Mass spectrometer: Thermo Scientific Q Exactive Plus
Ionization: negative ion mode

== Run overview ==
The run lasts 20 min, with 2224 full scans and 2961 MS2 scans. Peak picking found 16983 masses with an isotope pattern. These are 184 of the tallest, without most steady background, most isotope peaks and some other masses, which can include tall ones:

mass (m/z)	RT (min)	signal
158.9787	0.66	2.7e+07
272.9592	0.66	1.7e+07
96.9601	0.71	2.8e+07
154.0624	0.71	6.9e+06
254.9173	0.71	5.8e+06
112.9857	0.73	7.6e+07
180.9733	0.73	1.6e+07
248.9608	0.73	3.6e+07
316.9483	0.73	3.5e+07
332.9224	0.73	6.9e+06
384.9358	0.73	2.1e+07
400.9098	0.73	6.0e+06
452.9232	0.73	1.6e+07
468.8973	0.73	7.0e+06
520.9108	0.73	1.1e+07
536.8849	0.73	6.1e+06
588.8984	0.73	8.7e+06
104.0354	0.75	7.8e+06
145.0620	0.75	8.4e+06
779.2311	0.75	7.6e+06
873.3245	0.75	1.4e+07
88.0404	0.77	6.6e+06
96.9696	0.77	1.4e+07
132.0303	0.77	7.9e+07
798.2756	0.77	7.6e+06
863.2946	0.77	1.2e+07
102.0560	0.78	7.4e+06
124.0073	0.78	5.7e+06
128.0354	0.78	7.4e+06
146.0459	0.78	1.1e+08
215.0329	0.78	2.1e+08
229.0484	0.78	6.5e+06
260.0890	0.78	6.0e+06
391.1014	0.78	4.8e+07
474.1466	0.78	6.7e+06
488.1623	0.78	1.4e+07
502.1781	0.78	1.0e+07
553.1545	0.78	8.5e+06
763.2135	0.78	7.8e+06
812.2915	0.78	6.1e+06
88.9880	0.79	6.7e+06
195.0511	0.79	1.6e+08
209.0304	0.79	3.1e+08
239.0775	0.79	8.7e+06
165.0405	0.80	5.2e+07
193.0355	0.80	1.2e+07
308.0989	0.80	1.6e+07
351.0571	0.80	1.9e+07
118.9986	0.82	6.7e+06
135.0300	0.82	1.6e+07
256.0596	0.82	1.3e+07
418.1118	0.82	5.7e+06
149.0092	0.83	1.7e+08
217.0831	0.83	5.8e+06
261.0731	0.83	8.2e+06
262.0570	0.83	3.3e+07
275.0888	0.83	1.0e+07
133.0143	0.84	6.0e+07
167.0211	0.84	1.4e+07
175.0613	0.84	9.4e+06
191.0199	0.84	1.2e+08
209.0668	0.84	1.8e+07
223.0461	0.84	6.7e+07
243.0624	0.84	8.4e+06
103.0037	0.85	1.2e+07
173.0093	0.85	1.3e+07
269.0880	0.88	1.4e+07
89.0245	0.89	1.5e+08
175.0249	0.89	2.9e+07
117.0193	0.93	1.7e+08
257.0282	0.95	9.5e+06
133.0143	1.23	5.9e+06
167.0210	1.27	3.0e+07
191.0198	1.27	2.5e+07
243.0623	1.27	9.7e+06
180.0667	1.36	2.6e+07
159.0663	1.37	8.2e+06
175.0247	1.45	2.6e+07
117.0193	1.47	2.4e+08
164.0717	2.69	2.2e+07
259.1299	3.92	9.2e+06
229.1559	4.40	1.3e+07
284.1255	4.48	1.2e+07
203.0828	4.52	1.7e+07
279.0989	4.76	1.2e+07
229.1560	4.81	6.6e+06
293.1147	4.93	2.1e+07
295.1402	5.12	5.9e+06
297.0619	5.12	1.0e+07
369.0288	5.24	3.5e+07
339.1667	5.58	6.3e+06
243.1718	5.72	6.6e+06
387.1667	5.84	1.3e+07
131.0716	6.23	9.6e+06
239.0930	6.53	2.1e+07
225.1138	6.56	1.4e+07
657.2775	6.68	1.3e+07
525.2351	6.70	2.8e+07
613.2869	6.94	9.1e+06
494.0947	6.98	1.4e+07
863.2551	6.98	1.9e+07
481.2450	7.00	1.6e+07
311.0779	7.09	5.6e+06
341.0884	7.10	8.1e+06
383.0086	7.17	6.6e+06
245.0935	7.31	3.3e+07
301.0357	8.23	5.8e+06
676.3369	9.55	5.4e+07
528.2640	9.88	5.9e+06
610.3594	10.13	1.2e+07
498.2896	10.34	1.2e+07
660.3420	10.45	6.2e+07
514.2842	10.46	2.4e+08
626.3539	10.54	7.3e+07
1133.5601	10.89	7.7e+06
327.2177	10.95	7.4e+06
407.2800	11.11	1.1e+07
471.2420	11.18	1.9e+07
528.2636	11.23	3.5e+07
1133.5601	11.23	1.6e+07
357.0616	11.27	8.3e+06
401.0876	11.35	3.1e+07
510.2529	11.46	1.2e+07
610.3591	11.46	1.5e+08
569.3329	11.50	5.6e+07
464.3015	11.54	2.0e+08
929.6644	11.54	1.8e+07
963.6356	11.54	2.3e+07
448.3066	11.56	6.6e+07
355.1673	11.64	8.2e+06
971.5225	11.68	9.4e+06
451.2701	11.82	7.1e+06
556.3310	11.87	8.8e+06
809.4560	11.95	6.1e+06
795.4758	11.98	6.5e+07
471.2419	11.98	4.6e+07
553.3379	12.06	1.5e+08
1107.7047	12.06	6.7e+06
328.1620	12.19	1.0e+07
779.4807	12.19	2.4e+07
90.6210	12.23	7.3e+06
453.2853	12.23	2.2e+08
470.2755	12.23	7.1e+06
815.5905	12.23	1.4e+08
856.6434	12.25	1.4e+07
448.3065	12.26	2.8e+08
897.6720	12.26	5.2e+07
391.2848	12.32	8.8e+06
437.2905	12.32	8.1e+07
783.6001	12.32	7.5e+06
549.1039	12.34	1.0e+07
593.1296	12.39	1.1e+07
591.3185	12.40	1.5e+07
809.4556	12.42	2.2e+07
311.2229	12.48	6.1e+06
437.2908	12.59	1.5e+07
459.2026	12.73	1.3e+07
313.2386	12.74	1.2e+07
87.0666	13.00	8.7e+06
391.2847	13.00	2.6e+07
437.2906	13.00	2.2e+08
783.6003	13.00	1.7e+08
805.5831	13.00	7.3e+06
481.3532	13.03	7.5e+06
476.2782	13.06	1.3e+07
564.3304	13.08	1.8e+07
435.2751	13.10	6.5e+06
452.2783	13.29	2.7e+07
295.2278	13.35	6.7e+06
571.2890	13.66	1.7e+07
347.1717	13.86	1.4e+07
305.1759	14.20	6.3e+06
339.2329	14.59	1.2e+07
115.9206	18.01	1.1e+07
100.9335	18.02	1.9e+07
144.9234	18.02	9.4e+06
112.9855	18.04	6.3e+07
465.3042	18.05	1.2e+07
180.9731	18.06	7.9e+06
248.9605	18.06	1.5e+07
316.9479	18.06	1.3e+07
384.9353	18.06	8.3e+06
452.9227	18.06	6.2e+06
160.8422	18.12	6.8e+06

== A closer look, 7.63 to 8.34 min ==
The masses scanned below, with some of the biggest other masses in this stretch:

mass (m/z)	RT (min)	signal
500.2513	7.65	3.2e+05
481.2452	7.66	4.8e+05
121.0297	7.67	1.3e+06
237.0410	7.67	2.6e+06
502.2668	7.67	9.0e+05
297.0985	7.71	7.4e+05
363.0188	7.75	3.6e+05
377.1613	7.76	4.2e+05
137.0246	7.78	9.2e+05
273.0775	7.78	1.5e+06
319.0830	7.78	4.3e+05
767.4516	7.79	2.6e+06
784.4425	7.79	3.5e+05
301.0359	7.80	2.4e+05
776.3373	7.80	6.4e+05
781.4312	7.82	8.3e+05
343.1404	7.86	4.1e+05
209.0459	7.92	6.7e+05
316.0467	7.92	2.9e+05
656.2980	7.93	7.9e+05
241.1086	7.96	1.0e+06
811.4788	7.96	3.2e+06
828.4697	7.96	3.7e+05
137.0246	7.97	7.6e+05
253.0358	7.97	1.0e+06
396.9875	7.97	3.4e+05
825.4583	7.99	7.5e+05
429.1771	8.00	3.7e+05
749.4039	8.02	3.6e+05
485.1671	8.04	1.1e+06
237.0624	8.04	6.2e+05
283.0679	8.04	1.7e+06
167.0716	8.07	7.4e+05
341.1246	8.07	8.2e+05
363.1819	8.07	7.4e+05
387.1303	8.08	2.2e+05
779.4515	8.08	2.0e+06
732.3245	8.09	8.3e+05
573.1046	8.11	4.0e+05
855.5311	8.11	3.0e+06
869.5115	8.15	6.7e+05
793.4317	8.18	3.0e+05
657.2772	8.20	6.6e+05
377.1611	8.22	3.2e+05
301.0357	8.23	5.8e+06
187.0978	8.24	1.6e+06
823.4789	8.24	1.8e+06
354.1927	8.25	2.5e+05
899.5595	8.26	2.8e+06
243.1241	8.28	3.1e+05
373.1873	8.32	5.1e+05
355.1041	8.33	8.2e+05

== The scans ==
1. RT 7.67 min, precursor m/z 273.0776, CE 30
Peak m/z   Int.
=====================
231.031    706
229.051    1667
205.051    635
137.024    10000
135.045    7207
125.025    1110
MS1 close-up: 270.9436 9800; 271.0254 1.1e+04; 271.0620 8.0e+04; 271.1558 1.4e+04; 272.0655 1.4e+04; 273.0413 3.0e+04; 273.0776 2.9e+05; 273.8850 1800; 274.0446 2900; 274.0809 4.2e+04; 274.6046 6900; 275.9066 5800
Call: Ion formula C15H13O5-; adduct and structure open.
Peaks: m/z 229.051 C13H9O4- (C2H4O lost); m/z 205.051 C11H9O4- (C4H4O lost); m/z 137.024 C7H5O3-; m/z 135.045 C8H7O2-; m/z 125.025 C6H5O3-

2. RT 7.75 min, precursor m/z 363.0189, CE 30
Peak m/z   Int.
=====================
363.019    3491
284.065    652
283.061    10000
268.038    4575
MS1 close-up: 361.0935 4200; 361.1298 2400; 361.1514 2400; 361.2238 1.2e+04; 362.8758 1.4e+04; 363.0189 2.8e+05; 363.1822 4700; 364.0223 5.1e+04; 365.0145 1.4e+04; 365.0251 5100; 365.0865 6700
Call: Likely formula C16H12O8S ([M-H]-, ion C16H11O8S-).
Peaks: m/z 363.019 C16H11O8S- (precursor); m/z 283.061 C16H11O5- (SO3 lost); m/z 268.038 C15H8O5-•

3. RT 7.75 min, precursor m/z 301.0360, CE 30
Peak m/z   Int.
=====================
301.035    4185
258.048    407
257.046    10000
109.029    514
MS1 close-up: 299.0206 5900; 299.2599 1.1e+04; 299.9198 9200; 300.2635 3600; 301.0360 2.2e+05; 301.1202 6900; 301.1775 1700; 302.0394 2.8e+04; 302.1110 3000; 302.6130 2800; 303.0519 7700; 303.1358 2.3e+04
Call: Likely formula C15H10O7 ([M-H]-, ion C15H9O7-).
Peaks: m/z 301.035 C15H9O7- (precursor); m/z 257.046 C14H9O5- (CO2 lost)
Structure candidates for C15H10O7 [M-H]-, most likely first: 10% 3-(3,4-dihydroxyphenyl)-4,6,8-trihydroxychromen-2-one, O=c1oc2c(O)cc(O)cc2c(O)c1-c1ccc(O)c(O)c1; 9% O=C(O)c1c(-c2ccc(O)c(O)c2)oc2cc(O)cc(O)c12 (in silico); 81% something else

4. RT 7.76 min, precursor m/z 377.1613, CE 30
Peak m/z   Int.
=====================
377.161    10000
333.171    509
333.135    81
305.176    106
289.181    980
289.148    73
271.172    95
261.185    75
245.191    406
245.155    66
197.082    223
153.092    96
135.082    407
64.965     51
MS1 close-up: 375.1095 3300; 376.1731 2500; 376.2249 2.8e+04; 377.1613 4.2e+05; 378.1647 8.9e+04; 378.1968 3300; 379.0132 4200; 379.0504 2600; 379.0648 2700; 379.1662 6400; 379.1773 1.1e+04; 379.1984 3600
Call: Likely formula C20H26O7 ([M-H]-, ion C20H25O7-).
Peaks: m/z 377.161 C20H25O7- (precursor); m/z 333.171 C19H25O5- (CO2 lost); m/z 333.135 C18H21O6- (C2H4O lost); m/z 305.176 C18H25O4- (C2O3 lost); m/z 289.181 C18H25O3- (C2O4 lost); m/z 261.185 C17H25O2-; m/z 245.191 C17H25O-; m/z 245.155 C16H21O2-; m/z 197.082 C10H13O4-; m/z 153.092 C9H13O2-; m/z 135.082 C9H11O-
Structure candidates for C20H26O7 [M-H]-, most likely first: 19% Viburspiran, CCCCCC1C2C(=O)OC(=O)C23CCC12C(=O)OC(=O)C2CC(C)C3O; 8% CC12CCC(C(=O)OC(=O)C34CCC(C)(C(=O)O3)C4(C)C)(OC1=O)C2(C)C; 73% something else

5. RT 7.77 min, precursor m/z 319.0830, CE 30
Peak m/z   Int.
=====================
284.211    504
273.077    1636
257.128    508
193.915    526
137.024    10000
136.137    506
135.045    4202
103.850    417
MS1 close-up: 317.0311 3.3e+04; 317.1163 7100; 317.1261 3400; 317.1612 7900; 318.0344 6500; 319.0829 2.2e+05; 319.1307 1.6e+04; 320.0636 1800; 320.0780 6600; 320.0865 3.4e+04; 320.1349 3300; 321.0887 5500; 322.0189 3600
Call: Ion formula C16H15O7-; adduct and structure open.
Peaks: m/z 273.077 C15H13O5- (CH2O2 lost); m/z 137.024 C7H5O3-; m/z 135.045 C8H7O2-

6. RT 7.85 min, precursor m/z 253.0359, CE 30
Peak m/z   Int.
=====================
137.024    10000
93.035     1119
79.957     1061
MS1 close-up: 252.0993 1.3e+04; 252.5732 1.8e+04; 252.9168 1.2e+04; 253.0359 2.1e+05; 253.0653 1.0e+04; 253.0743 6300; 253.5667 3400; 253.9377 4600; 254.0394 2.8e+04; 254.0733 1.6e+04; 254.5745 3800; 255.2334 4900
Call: Likely formula C11H10O7 ([M-H]-, ion C11H9O7-). Class: Benzene and substituted derivatives.
Peaks: m/z 137.024 C7H5O3-; m/z 93.035 C6H5O-
Structure candidates for C11H10O7 [M-H]-, most likely first: 10% 2-(4-hydroxybenzoyl)oxybutanedioic acid, O=C(O)CC(OC(=O)c1ccc(O)cc1)C(=O)O; 5% 2-(2-hydroxybenzoyl)oxybutanedioic acid, O=C(O)CC(OC(=O)c1ccccc1O)C(=O)O (in silico); 85% something else

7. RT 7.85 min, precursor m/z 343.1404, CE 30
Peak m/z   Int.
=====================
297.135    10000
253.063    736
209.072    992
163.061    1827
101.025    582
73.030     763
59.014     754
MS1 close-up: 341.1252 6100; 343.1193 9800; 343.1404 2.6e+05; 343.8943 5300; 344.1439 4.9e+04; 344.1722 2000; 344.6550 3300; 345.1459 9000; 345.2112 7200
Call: Ion formula C16H23O8-; adduct and structure open.
Peaks: m/z 297.135 C15H21O6- (CH2O2 lost); m/z 163.061 C6H11O5-; m/z 101.025 C4H5O3-; m/z 73.030 C3H5O2-; m/z 59.014 C2H3O2-

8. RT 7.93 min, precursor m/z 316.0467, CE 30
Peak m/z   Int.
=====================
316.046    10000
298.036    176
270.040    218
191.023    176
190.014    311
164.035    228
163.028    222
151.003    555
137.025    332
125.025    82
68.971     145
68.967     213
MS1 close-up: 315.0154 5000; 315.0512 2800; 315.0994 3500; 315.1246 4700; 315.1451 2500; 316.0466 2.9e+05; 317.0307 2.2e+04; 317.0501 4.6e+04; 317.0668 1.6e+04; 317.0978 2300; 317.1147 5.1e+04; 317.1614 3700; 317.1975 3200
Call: Ion formula C15H10NO7-; adduct and structure open.
Peaks: m/z 316.046 C15H10NO7- (precursor); m/z 298.036 C15H8NO6- (H2O lost); m/z 270.040 C14H8NO5- (CH2O2 lost); m/z 191.023 C9H5NO4-•; m/z 164.035 C8H6NO3-; m/z 163.028 C8H5NO3-•; m/z 137.025 C7H5O3-; m/z 125.025 C6H5O3-

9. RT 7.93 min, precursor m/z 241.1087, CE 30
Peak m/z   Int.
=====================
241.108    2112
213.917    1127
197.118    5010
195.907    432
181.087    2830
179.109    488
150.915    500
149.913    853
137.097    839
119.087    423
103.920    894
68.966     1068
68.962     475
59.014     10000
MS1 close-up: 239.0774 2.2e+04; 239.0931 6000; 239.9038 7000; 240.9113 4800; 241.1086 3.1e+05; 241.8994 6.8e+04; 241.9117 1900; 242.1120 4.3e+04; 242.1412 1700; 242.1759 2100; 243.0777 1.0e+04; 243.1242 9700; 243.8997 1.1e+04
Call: Ion formula C12H17O5-; adduct and structure open.
Peaks: m/z 241.108 C12H17O5- (precursor); m/z 197.118 C11H17O3- (CO2 lost); m/z 181.087 C10H13O3- (C2H4O2 lost); m/z 137.097 C9H13O-; m/z 119.087 C9H11-; m/z 59.014 C2H3O2-

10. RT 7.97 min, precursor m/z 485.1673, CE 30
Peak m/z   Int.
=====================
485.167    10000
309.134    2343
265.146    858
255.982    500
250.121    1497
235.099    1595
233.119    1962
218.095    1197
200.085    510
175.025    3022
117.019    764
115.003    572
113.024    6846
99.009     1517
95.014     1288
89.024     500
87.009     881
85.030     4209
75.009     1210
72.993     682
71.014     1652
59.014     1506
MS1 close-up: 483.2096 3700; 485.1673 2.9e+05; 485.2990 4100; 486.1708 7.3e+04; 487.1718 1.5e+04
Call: Likely formula C22H30O12 ([M-H]-, ion C22H29O12-).
Peaks: m/z 485.167 C22H29O12- (precursor); m/z 309.134 C16H21O6-; m/z 250.121 C14H18O4-•; m/z 233.119 C14H17O3-; m/z 218.095 C13H14O3-•; m/z 175.025 C6H7O6-; m/z 117.019 C4H5O4-; m/z 115.003 C4H3O4-; m/z 113.024 C5H5O3-; m/z 99.009 C4H3O3-; m/z 95.014 C5H3O2-; m/z 89.024 C3H5O3-; m/z 87.009 C3H3O3-; m/z 85.030 C4H5O2-; m/z 75.009 C2H3O3-; m/z 72.993 C2HO3-; m/z 71.014 C3H3O2-; m/z 59.014 C2H3O2-

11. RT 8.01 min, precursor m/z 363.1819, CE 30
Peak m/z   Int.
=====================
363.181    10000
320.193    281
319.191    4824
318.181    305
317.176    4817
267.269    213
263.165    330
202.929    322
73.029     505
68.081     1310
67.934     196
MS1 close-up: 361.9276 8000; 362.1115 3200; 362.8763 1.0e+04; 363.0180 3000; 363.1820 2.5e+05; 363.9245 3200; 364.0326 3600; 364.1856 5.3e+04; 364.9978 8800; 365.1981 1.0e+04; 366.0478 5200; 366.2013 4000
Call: Ion formula C20H27O6-; adduct and structure open.
Peaks: m/z 363.181 C20H27O6- (precursor); m/z 319.191 C19H27O4- (CO2 lost); m/z 317.176 C19H25O4- (CH2O2 lost); m/z 263.165 C16H23O3-; m/z 73.029 C3H5O2-

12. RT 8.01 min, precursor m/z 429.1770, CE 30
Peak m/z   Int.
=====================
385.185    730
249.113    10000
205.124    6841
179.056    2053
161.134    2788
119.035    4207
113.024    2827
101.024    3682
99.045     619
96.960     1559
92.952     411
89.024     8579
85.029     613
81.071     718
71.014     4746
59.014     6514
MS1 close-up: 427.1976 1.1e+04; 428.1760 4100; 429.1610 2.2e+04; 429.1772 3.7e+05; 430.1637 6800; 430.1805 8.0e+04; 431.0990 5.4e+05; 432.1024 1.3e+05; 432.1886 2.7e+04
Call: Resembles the [M-H]- spectrum of 12:4+3O fatty acyl hexoside (O=C(O)CC1CCC(=O)C1CC=CCCOC1OC(CO)C(O)C(O)C1O, m/z 387.1661); the precursor differs by +C2H2O. So [M-H]- of C20H30O10. Treat the relationship as a lead only.
Peaks: m/z 249.113 C14H17O4-; m/z 205.124 C13H17O2-; m/z 119.035 C4H7O4-; m/z 113.024 C5H5O3-; m/z 101.024 C4H5O3-; m/z 99.045 C5H7O2-; m/z 89.024 C3H5O3-; m/z 85.029 C4H5O2-; m/z 71.014 C3H3O2-; m/z 59.014 C2H3O2-

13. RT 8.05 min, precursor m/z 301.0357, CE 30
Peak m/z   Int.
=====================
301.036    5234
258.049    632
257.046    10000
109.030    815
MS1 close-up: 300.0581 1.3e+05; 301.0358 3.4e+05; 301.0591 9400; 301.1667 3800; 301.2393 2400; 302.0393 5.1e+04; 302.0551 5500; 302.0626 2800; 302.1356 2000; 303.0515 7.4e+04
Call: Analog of Citromycetin (Cc1cc(=O)c2c(o1)-c1c(cc(O)c(O)c1C(=O)O)OC2); mass difference +12.0000, +C. So [M-H]- of C15H10O7. Treat the relationship as a lead only.
Peaks: m/z 301.036 C15H9O7- (precursor); m/z 257.046 C14H9O5- (CO2 lost)

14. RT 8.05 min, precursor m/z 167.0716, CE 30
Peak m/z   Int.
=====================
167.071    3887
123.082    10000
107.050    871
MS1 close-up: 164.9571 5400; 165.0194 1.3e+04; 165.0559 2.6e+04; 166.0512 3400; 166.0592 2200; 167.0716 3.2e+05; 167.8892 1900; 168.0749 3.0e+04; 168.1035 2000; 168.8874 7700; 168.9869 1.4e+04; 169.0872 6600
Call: Likely formula C9H12O3 ([M-H]-, ion C9H11O3-).
Peaks: m/z 167.071 C9H11O3- (precursor); m/z 123.082 C8H11O- (CO2 lost); m/z 107.050 C7H7O- (C2H4O2 lost)

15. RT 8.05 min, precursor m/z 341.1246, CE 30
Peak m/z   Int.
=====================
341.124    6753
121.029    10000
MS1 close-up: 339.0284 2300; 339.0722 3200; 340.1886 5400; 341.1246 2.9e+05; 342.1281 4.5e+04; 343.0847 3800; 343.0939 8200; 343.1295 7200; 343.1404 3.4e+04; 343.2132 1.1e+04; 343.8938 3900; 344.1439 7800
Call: Likely formula C16H22O8 ([M-H]-, ion C16H21O8-). Class: Benzene and substituted derivatives.
Peaks: m/z 341.124 C16H21O8- (precursor); m/z 121.029 C7H5O2-
Structure candidates for C16H22O8 [M-H]-, most likely first: 15% O=C(O)c1ccc(C(=O)OCCOCCOCCOCCO)cc1 (in silico); 5% bis[2-(2-hydroxyethoxy)ethyl] benzene-1,4-dicarboxylate, O=C(OCCOCCO)c1ccc(C(=O)OCCOCCO)cc1; 3% O=C(O)c1cccc(C(=O)OCCOCCOCCOCCO)c1 (in silico); 77% something else

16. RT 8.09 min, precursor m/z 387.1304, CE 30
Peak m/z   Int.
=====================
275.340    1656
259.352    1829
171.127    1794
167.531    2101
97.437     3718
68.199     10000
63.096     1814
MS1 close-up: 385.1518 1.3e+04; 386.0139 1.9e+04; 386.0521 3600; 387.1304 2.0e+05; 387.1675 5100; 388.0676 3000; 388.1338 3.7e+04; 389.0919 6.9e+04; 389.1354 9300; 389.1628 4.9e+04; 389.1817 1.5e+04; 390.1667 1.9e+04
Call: Appears at about the same time as scan 15, and the two masses fit one molecule, C16H22O8, as [M-H]- there and [M+HCOO]- here. So this ion is probably C17H23O10-.

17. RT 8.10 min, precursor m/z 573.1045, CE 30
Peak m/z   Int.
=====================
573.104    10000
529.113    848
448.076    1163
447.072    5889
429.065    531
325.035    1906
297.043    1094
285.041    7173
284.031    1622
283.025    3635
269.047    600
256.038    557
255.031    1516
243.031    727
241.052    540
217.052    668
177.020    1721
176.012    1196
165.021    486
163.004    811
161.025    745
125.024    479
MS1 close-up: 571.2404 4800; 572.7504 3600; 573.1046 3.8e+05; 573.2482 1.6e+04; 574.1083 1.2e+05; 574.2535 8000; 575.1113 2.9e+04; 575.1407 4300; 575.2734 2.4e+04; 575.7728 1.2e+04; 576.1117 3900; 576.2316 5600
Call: Level 3: C30H22O12 | [M-H]- | O=C1Oc2cc(O)c3c(c2C12c1c(O)cc(O)cc1OC2c1ccc(O)c(O)c1)OC(c1ccc(O)c(O)c1)C(O)C3 or isomer. Belongs to Phenylpropanoids and polyketides > 2-arylbenzofuran flavonoids.
Peaks: m/z 573.104 C30H21O12- (precursor); m/z 529.113 C29H21O10- (CO2 lost); m/z 447.072 C24H15O9-; m/z 325.035 C17H9O7-; m/z 285.041 C15H9O6-; m/z 243.031 C13H7O5-; m/z 177.020 C9H5O4-; m/z 161.025 C9H5O3-; m/z 125.024 C6H5O3-

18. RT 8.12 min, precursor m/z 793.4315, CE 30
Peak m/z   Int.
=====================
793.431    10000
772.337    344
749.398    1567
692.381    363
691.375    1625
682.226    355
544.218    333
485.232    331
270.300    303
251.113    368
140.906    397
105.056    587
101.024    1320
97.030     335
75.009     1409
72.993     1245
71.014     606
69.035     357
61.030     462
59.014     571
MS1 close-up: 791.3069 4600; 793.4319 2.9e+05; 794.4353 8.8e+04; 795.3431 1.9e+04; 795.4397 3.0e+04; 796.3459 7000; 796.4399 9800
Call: Low-mass fragments fit 105.056 C4H9O3-, 101.024 C4H5O3-, 97.030 C5H5O2-, 75.009 C2H3O3-, 72.993 C2HO3-, 71.014 C3H3O2-, 69.035 C4H5O-, 61.030 C2H5O2-, 59.014 C2H3O2-.

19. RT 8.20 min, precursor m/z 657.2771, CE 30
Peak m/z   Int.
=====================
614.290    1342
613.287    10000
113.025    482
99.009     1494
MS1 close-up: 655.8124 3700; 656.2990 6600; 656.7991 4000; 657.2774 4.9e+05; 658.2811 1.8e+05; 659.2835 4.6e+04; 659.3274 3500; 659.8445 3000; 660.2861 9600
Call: Likely formula C31H46O15 ([M-H]-, ion C31H45O15-). Class: Prenol lipids.
Peaks: m/z 613.287 C30H45O13- (CO2 lost); m/z 113.025 C5H5O3-; m/z 99.009 C4H3O3-

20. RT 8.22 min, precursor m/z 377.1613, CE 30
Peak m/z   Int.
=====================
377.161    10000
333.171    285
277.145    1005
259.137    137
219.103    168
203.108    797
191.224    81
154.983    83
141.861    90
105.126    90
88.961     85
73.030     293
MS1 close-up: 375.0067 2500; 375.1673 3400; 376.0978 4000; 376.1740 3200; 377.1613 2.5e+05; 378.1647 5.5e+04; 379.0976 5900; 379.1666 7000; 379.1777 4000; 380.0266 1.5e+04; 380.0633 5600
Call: Ion formula probably C20H25O7-.
Peaks: m/z 377.161 C20H25O7- (precursor); m/z 333.171 C19H25O5- (CO2 lost); m/z 277.145 C16H21O4-; m/z 219.103 C13H15O3-; m/z 203.108 C13H15O2-; m/z 73.030 C3H5O2-
Structure candidates for C20H26O7 [M-H]-, most likely first: 17% 15-Hydroxyeremantholide B, CCC(C)C1(O)OC2CC3(C)OC(=CC3=O)C(CO)=CC3OC(=O)C1(C)C32; 7% C=CC(=O)Oc1c(CC(C)O)ccc(C(=O)OCCC)c1C(=O)OCCC; 76% something else

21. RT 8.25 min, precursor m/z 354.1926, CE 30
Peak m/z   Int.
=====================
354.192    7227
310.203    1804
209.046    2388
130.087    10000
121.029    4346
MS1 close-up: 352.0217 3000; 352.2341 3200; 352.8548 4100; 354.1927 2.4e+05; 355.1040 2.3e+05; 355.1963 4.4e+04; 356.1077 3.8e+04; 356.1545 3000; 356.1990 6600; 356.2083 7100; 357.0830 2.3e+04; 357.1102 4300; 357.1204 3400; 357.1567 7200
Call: Likely formula C18H29NO6 ([M-H]-, ion C18H28NO6-). Class: Carboxylic acids and derivatives.
Peaks: m/z 354.192 C18H28NO6- (precursor); m/z 310.203 C17H28NO4- (CO2 lost); m/z 209.046 C10H9O5-; m/z 130.087 C6H12NO2-; m/z 121.029 C7H5O2-

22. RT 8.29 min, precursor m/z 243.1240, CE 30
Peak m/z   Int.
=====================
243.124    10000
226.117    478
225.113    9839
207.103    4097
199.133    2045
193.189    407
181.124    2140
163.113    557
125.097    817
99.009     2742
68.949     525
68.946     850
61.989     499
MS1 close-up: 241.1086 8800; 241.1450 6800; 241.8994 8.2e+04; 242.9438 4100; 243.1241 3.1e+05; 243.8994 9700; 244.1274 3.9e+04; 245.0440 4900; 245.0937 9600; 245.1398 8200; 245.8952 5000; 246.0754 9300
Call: C12H20O5, seen as [M-H]-. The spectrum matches 4-Oxododecanedioic acid, O=C(O)CCCCCCCC(=O)CCC(=O)O (MSI level 2). Class: Keto acids and derivatives.
Peaks: m/z 243.124 C12H19O5- (precursor); m/z 225.113 C12H17O4- (H2O lost); m/z 207.103 C12H15O3- (2 H2O lost); m/z 199.133 C11H19O3- (CO2 lost); m/z 181.124 C11H17O2- (CH2O3 lost); m/z 163.113 C11H15O- (CH4O4 lost); m/z 125.097 C8H13O-; m/z 99.009 C4H3O3- (*C(=O)CCC(=O)O)

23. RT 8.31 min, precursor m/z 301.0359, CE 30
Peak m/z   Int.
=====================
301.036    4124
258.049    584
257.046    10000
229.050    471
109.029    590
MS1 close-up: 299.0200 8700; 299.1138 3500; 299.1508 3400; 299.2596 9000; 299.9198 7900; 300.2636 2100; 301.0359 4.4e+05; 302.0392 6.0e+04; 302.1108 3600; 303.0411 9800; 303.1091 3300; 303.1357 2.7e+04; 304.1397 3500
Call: Ion formula C15H9O7-; adduct and structure open.
Peaks: m/z 301.036 C15H9O7- (precursor); m/z 257.046 C14H9O5- (CO2 lost); m/z 229.050 C13H9O4- (C2O3 lost)

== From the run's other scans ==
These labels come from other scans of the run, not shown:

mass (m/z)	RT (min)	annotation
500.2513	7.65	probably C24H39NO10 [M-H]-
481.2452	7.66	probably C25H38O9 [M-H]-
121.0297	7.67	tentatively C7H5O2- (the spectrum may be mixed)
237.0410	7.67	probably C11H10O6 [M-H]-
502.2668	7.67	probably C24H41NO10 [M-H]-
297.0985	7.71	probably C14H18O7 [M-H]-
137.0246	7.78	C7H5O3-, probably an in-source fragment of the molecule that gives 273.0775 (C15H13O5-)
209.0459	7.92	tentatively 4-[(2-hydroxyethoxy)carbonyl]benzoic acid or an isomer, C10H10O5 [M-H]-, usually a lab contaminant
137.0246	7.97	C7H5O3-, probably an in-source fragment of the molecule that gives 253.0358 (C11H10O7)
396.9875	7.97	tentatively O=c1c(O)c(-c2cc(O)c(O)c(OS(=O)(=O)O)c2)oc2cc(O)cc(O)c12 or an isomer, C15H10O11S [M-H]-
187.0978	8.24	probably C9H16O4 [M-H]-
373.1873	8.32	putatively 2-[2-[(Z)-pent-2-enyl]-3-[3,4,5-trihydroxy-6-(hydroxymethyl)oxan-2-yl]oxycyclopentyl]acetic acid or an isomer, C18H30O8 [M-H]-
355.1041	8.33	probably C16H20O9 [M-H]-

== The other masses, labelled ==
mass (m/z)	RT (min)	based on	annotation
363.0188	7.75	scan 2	probably C16H12O8S [M-H]-
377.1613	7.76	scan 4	probably C20H26O7 [M-H]-
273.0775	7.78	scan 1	C15H13O5-
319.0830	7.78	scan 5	C16H15O7-
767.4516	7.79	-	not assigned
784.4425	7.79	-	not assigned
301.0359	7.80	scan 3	probably C15H10O7 [M-H]-
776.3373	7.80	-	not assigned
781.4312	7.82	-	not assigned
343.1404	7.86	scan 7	C16H23O8-
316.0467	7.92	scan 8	C15H10NO7-
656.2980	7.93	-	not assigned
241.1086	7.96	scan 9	C12H17O5-
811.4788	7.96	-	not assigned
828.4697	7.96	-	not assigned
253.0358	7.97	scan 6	probably C11H10O7 [M-H]-
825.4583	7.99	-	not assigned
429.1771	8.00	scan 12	probably C20H30O10 [M-H]-
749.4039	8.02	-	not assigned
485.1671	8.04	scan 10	probably C22H30O12 [M-H]-
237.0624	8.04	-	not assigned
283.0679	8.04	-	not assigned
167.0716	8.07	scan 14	probably C9H12O3 [M-H]-
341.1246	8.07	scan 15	probably C16H22O8 [M-H]-
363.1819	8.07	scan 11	C20H27O6-
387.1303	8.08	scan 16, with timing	probably [M+HCOO]- of the molecule that gives 341.1246 (C16H22O8)
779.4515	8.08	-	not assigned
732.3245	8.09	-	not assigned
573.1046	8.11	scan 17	tentatively O=C1Oc2cc(O)c3c(c2C12c1c(O)cc(O)cc1OC2c1ccc(O)c(O)c1)OC(c1ccc(O)c(O)c1)C(O)C3 or an isomer, C30H22O12 [M-H]-
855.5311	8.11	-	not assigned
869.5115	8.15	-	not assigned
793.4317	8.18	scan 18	not assigned
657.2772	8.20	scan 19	probably C31H46O15 [M-H]-
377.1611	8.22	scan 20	tentatively C20H25O7-
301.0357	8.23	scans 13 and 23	probably C15H10O7 [M-H]-
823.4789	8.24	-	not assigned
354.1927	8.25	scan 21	probably C18H29NO6 [M-H]-
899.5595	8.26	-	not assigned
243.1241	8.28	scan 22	putatively 4-Oxododecanedioic acid, C12H20O5 [M-H]-

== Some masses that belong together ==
- At 7.97 min, 2 masses probably come from one molecule, C11H10O7: 253.0358 [M-H]- and 137.0246 fragment.
- At 8.07 min, 2 masses probably come from one molecule, C16H22O8: 341.1246 [M-H]- and 387.1303 [M+HCOO]-.